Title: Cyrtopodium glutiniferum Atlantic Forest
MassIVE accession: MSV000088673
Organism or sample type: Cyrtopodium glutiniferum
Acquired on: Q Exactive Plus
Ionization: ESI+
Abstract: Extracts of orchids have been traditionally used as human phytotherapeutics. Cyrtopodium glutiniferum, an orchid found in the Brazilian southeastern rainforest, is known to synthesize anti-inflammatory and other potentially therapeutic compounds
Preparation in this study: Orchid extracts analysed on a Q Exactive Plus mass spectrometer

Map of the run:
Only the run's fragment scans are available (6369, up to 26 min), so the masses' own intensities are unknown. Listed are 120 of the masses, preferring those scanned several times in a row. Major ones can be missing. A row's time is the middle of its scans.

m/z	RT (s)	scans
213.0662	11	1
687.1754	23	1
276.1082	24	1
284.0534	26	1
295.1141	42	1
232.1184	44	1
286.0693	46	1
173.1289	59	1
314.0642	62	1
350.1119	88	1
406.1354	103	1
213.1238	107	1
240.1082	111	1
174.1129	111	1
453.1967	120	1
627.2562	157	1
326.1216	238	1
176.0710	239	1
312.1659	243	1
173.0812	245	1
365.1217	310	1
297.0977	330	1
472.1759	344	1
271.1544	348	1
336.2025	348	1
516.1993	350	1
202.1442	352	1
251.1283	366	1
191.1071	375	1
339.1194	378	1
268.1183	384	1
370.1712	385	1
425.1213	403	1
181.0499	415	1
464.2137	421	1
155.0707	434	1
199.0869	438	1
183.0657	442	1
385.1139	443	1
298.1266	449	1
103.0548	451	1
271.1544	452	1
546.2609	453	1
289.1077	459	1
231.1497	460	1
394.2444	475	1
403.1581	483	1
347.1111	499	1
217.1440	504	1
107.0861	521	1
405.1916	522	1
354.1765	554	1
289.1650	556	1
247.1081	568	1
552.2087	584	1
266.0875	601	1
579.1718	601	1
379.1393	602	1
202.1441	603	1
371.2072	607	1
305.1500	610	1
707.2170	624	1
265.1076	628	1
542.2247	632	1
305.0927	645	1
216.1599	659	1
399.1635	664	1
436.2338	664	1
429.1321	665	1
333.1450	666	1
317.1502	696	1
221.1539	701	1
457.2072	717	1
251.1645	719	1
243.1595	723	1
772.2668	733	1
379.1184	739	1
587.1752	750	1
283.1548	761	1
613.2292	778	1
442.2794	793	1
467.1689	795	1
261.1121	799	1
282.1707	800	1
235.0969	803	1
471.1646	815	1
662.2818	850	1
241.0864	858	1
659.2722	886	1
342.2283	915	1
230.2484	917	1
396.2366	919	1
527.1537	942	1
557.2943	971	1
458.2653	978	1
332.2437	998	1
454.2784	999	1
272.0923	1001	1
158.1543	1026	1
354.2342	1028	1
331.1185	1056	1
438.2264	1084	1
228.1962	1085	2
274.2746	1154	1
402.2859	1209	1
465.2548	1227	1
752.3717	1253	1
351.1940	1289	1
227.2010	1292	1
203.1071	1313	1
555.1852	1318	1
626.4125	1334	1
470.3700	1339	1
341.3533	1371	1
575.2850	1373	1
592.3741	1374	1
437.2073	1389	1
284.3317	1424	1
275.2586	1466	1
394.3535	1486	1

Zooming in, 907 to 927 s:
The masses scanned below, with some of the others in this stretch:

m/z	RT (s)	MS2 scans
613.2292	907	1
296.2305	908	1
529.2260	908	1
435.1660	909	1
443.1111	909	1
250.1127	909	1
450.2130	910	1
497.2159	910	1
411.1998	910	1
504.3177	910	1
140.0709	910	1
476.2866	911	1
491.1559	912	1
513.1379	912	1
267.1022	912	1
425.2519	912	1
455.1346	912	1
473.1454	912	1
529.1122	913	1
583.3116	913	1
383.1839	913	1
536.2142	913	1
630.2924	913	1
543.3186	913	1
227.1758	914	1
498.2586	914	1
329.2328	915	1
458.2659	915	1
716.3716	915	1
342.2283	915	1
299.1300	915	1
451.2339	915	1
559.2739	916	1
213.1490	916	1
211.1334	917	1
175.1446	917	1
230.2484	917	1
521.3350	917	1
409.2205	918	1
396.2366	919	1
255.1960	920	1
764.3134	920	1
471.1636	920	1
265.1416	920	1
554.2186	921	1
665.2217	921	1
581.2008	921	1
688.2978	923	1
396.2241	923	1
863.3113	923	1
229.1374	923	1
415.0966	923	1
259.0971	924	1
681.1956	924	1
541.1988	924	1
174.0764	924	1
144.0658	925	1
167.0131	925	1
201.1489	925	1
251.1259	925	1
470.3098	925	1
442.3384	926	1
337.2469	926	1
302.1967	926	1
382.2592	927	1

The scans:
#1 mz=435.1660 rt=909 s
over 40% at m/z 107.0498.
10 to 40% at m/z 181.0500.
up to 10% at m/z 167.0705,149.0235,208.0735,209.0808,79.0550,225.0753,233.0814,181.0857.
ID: Likely formula C22H26O9 ([M+H]+, ion C22H27O9+). Estimated probability 0.89.
Fragment ions:
- 107.0498 C7H7O+
- 149.0235 C8H5O3+
- 167.0705 C9H11O3+
- 181.0500 C9H9O4+

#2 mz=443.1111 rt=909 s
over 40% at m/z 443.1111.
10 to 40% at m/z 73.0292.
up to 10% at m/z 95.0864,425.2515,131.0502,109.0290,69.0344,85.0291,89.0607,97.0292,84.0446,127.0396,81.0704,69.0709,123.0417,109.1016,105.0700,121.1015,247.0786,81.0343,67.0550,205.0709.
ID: Small ions: 127.0396 C6H7O3+, 121.1015 C9H13+, 109.1016 C8H13+, 109.0290 C6H5O2+, 105.0700 C8H9+, 97.0292 C5H5O2+, 95.0864 C7H11+, 85.0291 C4H5O2+, 84.0446 C4H6NO+, 81.0704 C6H9+, 81.0343 C5H5O+, 73.0292 C3H5O2+, 67.0550 C5H7+. Often a marker: 84.0446 (glutamate or glutamine fragment); isomers are possible.

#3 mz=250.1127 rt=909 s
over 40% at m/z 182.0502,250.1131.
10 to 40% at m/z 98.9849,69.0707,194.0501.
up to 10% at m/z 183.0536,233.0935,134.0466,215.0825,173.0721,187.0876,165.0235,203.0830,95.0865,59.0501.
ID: [M+H]+ of C11H15N5S; best candidate, uncertain: N-(3-methylbut-2-enyl)-2-methylsulfanyl-7H-purin-6-amine, CSc1nc(NCC=C(C)C)c2[nH]cnc2n1. Estimated probability 0.58.
Fragment ions:
- 69.0707 C5H9+
- 134.0466 C5H4N5+
- 165.0235 C6H5N4S+ loss of C5H11N
- 182.0502 C6H8N5S+ loss of C5H8
- 194.0501 C7H8N5S+ loss of C4H8
- 250.1131 precursor
Possible structures for C11H15N5S [M+H]+ (probability):
- N-(3-methylbut-2-enyl)-2-methylsulfanyl-7H-purin-6-amine, CSc1nc(NCC=C(C)C)c2[nH]cnc2n1 (0.58)
- none of these (0.42)

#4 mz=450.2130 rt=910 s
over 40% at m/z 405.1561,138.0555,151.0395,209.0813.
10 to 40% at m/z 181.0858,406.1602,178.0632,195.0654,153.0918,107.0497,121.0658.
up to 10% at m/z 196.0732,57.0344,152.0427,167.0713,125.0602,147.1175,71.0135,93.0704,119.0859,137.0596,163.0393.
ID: Ion formula probably C23H32NO8+. Estimated probability 0.61.
Fragment ions:
- 57.0344 C3H5O+
- 71.0135 C3H3O2+
- 93.0704 C7H9+
- 107.0497 C7H7O+
- 119.0859 C9H11+
- 121.0658 C8H9O+
- 125.0602 C7H9O2+
- 137.0596 C8H9O2+
- 147.1175 C11H15+
- 151.0395 C8H7O3+
- 153.0918 C9H13O2+
- 163.0393 C9H7O3+
- 167.0713 C9H11O3+
- 178.0632 C10H10O3+•
- 195.0654 C10H11O4+
- 209.0813 C11H13O4+
- 405.1561 C21H25O8+ loss of C2H7N

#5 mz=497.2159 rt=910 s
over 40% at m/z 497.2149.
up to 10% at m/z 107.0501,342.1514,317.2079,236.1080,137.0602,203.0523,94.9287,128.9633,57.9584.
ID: Ion formula probably C26H34NaO8+. This scan alone may not settle the call.

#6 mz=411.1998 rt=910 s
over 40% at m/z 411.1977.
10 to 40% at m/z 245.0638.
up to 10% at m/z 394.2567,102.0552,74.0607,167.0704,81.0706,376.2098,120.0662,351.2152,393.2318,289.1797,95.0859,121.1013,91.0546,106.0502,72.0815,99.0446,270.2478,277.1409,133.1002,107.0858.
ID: Small ions: 120.0662 C4H10NO3+, 107.0858 C8H11+, 106.0502 C3H8NO3+, 102.0552 C4H8NO2+, 99.0446 C5H7O2+, 95.0859 C7H11+, 91.0546 C7H7+, 81.0706 C6H9+, 74.0607 C3H8NO+, 72.0815 C4H10N+.

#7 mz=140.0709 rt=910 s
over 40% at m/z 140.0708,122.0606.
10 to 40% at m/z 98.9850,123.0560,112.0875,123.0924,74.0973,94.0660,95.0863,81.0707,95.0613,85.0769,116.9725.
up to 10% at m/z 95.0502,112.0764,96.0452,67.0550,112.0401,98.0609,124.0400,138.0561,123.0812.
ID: The ion is C7H10NO2+.

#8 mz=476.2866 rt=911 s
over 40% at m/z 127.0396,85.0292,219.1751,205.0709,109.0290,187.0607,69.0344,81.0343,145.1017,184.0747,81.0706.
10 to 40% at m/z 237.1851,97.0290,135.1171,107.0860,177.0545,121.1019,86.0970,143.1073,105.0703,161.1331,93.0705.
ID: Small ions: 161.1331 C12H17+, 145.1017 C11H13+, 143.1073 C8H15O2+, 135.1171 C10H15+, 127.0396 C6H7O3+, 121.1019 C9H13+, 109.0290 C6H5O2+, 107.0860 C8H11+, 105.0703 C8H9+, 97.0290 C5H5O2+, 93.0705 C7H9+, 86.0970 C5H12N+, 85.0292 C4H5O2+, 81.0706 C6H9+, 81.0343 C5H5O+.

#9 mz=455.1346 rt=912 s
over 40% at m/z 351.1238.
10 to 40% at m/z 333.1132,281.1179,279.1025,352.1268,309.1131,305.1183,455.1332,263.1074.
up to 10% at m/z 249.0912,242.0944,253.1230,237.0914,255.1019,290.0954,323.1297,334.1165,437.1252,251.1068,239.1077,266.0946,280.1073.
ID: Ion formula probably C24H23O9+. Estimated probability 0.77.
Fragment ions:
- 237.0914 C16H13O2+
- 239.1077 C16H15O2+
- 253.1230 C17H17O2+
- 263.1074 C18H15O2+
- 279.1025 C18H15O3+
- 281.1179 C18H17O3+
- 305.1183 C20H17O3+
- 309.1131 C19H17O4+
- 323.1297 C20H19O4+
- 333.1132 C21H17O4+
- 351.1238 C21H19O5+
- 437.1252 C24H21O8+ loss of H2O
- 455.1332 precursor

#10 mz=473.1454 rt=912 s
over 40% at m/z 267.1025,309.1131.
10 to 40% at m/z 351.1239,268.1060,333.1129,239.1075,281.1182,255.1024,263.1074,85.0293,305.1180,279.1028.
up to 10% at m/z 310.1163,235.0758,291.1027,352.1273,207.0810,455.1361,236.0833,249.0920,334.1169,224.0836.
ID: Likely formula C24H24O10 ([M+H]+, ion C24H25O10+). Estimated probability 0.77.
Fragment ions:
- 85.0293 C4H5O2+
- 207.0810 C15H11O+
- 235.0758 C16H11O2+
- 239.1075 C16H15O2+
- 249.0920 C17H13O2+
- 255.1024 C16H15O3+
- 263.1074 C18H15O2+
- 267.1025 C17H15O3+
- 279.1028 C18H15O3+
- 281.1182 C18H17O3+
- 291.1027 C19H15O3+
- 305.1180 C20H17O3+
- 309.1131 C19H17O4+
- 351.1239 C21H19O5+
- 455.1361 C24H23O9+ loss of H2O

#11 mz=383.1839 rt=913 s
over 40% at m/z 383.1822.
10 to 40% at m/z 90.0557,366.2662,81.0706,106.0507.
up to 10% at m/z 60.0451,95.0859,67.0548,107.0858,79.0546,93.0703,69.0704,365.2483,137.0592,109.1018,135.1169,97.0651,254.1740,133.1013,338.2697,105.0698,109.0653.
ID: Small ions: 109.1018 C8H13+, 109.0653 C7H9O+, 107.0858 C8H11+, 106.0507 C3H8NO3+, 97.0651 C6H9O+, 95.0859 C7H11+, 93.0703 C7H9+, 90.0557 C3H8NO2+, 81.0706 C6H9+, 79.0546 C6H7+, 69.0704 C5H9+, 67.0548 C5H7+, 60.0451 C2H6NO+.

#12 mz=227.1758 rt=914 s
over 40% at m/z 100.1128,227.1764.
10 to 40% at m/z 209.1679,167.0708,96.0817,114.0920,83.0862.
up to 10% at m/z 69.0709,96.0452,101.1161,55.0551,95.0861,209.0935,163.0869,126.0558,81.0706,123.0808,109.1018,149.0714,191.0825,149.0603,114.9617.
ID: Ion formula probably C12H23N2O2+. Estimated probability 0.84.
Fragment ions:
- 55.0551 C4H7+
- 69.0709 C5H9+
- 81.0706 C6H9+
- 83.0862 C6H11+
- 95.0861 C7H11+
- 96.0452 C5H6NO+
- 96.0817 C6H10N+
- 100.1128 C6H14N+
- 109.1018 C8H13+
- 114.0920 C6H12NO+
- 123.0808 C8H11O+
- 126.0558 C6H8NO2+
- 227.1764 precursor

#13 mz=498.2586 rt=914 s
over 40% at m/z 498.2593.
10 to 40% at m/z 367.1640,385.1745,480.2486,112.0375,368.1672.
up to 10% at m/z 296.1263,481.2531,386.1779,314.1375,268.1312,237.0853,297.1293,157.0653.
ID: Likely formula C25H37N3O6 ([M+Na]+, ion C25H37N3NaO6+). Estimated probability 0.77.
Fragment ions:
- 112.0375 C3H7NNaO2+
- 237.0853 C9H14N2NaO4+
- 268.1312 C12H18N3O4+
- 314.1375 C16H21NNaO4+
- 367.1640 C19H24N2NaO4+
- 385.1745 C19H26N2NaO5+
- 480.2486 C25H35N3NaO5+ loss of H2O
- 498.2593 precursor

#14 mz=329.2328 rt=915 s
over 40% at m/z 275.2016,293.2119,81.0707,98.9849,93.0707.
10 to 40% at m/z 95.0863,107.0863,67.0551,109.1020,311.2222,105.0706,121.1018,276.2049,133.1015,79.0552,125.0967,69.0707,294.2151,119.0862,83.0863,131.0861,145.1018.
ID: A weak lead: FA 18:2;O3, C18H32O5, [M+H]+. Estimated probability 0.55.
Fragment ions:
- 67.0551 C5H7+
- 69.0707 C5H9+
- 79.0552 C6H7+
- 81.0707 C6H9+
- 83.0863 C6H11+
- 93.0707 C7H9+
- 95.0863 C7H11+
- 105.0706 C8H9+
- 107.0863 C8H11+
- 109.1020 C8H13+
- 119.0862 C9H11+
- 121.1018 C9H13+
- 125.0967 C8H13O+
- 131.0861 C10H11+
- 133.1015 C10H13+
- 145.1018 C11H13+
- 275.2016 C18H27O2+ loss of 3 H2O
- 293.2119 C18H29O3+ loss of 2 H2O

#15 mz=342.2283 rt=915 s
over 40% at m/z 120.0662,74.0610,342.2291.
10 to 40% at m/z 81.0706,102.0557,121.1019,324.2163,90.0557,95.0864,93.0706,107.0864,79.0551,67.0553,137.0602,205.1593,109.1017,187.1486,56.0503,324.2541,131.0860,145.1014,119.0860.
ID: Likely formula C18H31NO5 ([M+H]+, ion C18H32NO5+). Estimated probability 0.79. Likely class: Carboxylic acids and derivatives.
Fragment ions:
- 56.0503 C3H6N+
- 67.0553 C5H7+
- 74.0610 C3H8NO+
- 79.0551 C6H7+
- 81.0706 C6H9+
- 90.0557 C3H8NO2+
- 93.0706 C7H9+
- 95.0864 C7H11+
- 102.0557 C4H8NO2+
- 107.0864 C8H11+
- 109.1017 C8H13+
- 119.0860 C9H11+
- 120.0662 C4H10NO3+
- 121.1019 C9H13+
- 131.0860 C10H11+
- 137.0602 C8H9O2+
- 145.1014 C11H13+
- 187.1486 C14H19+
- 205.1593 C14H21O+
- 342.2291 precursor

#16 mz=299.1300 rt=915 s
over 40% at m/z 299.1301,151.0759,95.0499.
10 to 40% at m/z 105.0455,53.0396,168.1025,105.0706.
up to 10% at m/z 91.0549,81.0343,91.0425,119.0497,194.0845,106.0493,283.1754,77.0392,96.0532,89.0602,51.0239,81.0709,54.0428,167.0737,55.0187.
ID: The ion is C19H15N4+.

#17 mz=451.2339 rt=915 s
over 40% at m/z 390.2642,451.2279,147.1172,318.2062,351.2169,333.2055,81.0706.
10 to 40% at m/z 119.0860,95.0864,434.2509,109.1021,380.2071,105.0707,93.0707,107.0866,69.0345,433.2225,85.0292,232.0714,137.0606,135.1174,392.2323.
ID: Small ions: 147.1172 C11H15+, 137.0606 C8H9O2+, 135.1174 C10H15+, 119.0860 C9H11+, 109.1021 C8H13+, 107.0866 C8H11+, 105.0707 C8H9+, 95.0864 C7H11+, 93.0707 C7H9+, 85.0292 C4H5O2+, 81.0706 C6H9+.

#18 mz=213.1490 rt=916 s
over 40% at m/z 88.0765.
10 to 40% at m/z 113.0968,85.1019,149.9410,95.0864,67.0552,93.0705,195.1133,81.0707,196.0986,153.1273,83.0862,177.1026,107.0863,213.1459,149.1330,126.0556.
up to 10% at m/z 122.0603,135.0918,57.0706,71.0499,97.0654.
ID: The ion is C12H21O3+.

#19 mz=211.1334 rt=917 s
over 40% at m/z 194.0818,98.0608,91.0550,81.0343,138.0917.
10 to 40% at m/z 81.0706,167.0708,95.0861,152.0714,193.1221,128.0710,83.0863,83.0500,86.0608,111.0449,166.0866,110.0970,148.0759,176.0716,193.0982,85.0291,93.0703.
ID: The ion is C12H19O3+. This scan alone may not settle the call.

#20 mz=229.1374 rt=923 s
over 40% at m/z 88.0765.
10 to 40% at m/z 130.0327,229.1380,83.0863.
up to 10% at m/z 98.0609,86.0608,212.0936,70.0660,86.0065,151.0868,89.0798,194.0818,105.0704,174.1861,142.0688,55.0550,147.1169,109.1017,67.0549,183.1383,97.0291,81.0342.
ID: Likely N-cyclohexylmorpholine-4-carbothioamide, S=C(NC1CCCCC1)N1CCOCC1 (C11H20N2OS, [M+H]+). Estimated probability 0.71.
Fragment ions:
- 70.0660 C4H8N+
- 83.0863 C6H11+
- 86.0065 C3H4NS+
- 86.0608 C4H8NO+
- 88.0765 C4H10NO+
- 98.0609 C5H8NO+
- 130.0327 C5H8NOS+ loss of C6H13N
- 151.0868 C8H11N2O+
- 229.1380 precursor
Possible structures for C11H20N2OS [M+H]+ (probability):
- N-cyclohexylmorpholine-4-carbothioamide, S=C(NC1CCCCC1)N1CCOCC1 (0.71)
- none of these (0.29)

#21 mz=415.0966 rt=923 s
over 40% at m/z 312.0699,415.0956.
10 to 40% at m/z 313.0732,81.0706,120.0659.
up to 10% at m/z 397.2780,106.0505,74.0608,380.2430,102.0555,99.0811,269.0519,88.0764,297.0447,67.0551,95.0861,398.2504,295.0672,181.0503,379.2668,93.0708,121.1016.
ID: Tentative formulas, best first: C20H19N2O6S+, score 0.70. If right, neutral C20H18N2O6S, [M+H]+. Assuming C20H19N2O6S+: fragments: 312.0699 C17H14NO3S+, 120.0659 C4H10NO3+, 106.0505 C3H8NO3+, 102.0555 C4H8NO2+, 99.0811 C6H11O+, 81.0706 C6H9+, 74.0608 C3H8NO+.

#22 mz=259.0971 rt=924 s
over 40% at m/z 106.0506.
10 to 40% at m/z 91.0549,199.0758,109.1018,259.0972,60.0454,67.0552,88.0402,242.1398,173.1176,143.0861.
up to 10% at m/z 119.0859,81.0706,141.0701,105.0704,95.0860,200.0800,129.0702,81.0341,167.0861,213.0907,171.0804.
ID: Ion formula probably C15H15O4+.

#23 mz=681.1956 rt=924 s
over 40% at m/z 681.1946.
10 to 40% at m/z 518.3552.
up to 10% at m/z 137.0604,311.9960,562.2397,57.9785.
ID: Ion formula probably C33H38KO13+. This ion alone may not settle the call.

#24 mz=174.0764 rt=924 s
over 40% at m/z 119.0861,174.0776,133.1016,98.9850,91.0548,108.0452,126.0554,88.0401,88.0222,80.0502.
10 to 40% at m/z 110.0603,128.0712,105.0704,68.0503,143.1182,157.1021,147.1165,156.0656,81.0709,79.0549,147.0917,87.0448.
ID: Ion formula probably C7H12NO4+.

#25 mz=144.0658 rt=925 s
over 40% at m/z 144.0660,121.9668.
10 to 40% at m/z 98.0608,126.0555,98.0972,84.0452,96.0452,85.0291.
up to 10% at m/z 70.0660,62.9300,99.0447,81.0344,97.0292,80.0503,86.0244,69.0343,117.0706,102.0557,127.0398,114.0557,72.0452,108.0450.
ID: The ion is C6H10NO3+. Estimated probability 1.00.
Fragment ions:
- 69.0343 C4H5O+ loss of C2H5NO2
- 70.0660 C4H8N+ loss of C2H2O3
- 72.0452 C3H6NO+ loss of C3H4O2
- 80.0503 C5H6N+ loss of CH2O2 + H2O
- 81.0344 C5H5O+ loss of CH5NO2
- 84.0452 C4H6NO+ loss of C2H4O2
- 85.0291 C4H5O2+ loss of C2H5NO
- 86.0244 C3H4NO2+ loss of C3H6O
- 96.0452 C5H6NO+ loss of CH4O2
- 97.0292 C5H5O2+ loss of CH5NO
- 98.0608 C5H8NO+ loss of CH2O2
- 99.0447 C5H7O2+ loss of CH3NO
- 102.0557 C4H8NO2+ loss of C2H2O
- 108.0450 C6H6NO+ loss of 2 H2O
- 114.0557 C5H8NO2+ loss of CH2O
- 126.0555 C6H8NO2+ loss of H2O
- 127.0398 C6H7O3+ loss of NH3
- 144.0660 precursor

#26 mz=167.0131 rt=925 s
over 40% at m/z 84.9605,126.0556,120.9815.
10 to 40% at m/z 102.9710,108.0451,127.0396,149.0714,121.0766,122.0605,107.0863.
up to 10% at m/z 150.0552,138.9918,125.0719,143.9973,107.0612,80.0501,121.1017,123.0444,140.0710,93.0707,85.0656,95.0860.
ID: Reads as calcium adduct ion (CaC5H7N2O2+). Estimated probability 0.65.

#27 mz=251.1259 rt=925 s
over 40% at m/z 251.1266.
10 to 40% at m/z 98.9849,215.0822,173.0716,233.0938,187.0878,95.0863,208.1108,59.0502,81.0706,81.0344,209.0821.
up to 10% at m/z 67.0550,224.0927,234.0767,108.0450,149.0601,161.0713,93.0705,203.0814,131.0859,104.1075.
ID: Likely formula C12H20O4 ([M+Na]+, ion C12H20NaO4+). Estimated probability 0.73.
Fragment ions:
- 59.0502 C3H7O+
- 67.0550 C5H7+
- 81.0344 C5H5O+
- 81.0706 C6H9+
- 93.0705 C7H9+
- 95.0863 C7H11+
- 131.0859 C10H11+
- 149.0601 C9H9O2+
- 251.1266 precursor

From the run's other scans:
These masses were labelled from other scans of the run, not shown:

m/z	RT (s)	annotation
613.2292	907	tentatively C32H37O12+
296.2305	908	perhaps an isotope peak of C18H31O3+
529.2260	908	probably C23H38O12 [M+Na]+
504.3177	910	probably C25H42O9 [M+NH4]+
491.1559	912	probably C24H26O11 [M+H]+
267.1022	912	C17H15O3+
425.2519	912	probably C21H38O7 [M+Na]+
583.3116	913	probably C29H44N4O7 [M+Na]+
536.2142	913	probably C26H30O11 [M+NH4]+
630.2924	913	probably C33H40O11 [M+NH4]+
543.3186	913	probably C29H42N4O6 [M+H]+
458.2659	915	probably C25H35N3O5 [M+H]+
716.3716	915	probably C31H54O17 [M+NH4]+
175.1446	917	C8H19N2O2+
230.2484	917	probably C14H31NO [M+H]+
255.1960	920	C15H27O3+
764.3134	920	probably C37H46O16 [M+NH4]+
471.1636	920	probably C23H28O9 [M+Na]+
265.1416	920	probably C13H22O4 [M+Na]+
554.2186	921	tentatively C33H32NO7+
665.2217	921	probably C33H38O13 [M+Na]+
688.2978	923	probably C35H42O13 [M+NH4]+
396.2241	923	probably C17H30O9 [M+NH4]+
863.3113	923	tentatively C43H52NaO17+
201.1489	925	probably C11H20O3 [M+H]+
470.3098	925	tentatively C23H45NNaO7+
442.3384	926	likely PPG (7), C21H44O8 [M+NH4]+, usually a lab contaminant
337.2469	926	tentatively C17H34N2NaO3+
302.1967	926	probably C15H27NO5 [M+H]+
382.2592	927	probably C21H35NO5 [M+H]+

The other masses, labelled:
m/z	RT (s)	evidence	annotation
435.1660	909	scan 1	probably C22H26O9 [M+H]+
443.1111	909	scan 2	unknown
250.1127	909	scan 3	tentatively N-(3-methylbut-2-enyl)-2-methylsulfanyl-7H-purin-6-amine, C11H15N5S [M+H]+
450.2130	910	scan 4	tentatively C23H32NO8+
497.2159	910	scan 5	tentatively C26H34NaO8+
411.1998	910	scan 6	unknown
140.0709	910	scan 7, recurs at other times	probably C7H10NO2+ (perhaps background, or a peak's tail)
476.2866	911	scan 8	unknown
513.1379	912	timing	probably [M+Na]+ of the molecule that gives 491.1559 (C24H26O11)
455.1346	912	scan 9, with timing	probably [M+H-2H2O]+ of the molecule that gives 491.1559 (C24H26O11)
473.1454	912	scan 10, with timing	probably [M+H-H2O]+ of the molecule that gives 491.1559 (C24H26O11)
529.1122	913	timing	probably [M+K]+ of the molecule that gives 491.1559 (C24H26O11)
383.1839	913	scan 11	unknown
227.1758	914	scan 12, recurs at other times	tentatively C12H23N2O2+ (perhaps background, or a peak's tail)
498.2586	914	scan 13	probably C25H37N3O6 [M+Na]+
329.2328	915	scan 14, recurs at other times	tentatively FA 18:2;O3, C18H32O5 [M+H]+ (perhaps background, or a peak's tail)
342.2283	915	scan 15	probably C18H31NO5 [M+H]+
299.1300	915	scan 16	probably C19H15N4+
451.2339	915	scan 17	unknown
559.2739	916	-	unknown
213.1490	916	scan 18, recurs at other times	probably C12H21O3+ (perhaps background, or a peak's tail)
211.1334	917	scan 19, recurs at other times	probably C12H19O3+ (perhaps background, or a peak's tail)
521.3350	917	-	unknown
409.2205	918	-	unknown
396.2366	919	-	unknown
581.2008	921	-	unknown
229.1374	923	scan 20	likely N-cyclohexylmorpholine-4-carbothioamide, C11H20N2OS [M+H]+, usually a lab contaminant
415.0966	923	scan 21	unknown
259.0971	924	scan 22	tentatively C15H15O4+
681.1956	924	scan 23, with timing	probably [M+K]+ of the molecule that gives 665.2217 (C33H38O13)
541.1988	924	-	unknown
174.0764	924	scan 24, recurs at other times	tentatively C7H12NO4+ (perhaps background, or a peak's tail)
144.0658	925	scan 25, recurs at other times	C6H10NO3+ (perhaps background, or a peak's tail)
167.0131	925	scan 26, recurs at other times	probably a calcium adduct ion (perhaps background, or a peak's tail)
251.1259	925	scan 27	probably C12H20O4 [M+Na]+

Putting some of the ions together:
- At 912 s, 5 masses probably come from one molecule, C24H26O11: 491.1559 [M+H]+, 513.1379 [M+Na]+, 529.1122 [M+K]+, 473.1454 [M+H-H2O]+ and 455.1346 [M+H-2H2O]+.
- At 921 s, 2 masses probably come from one molecule, C33H38O13: 665.2217 [M+Na]+ and 681.1956 [M+K]+.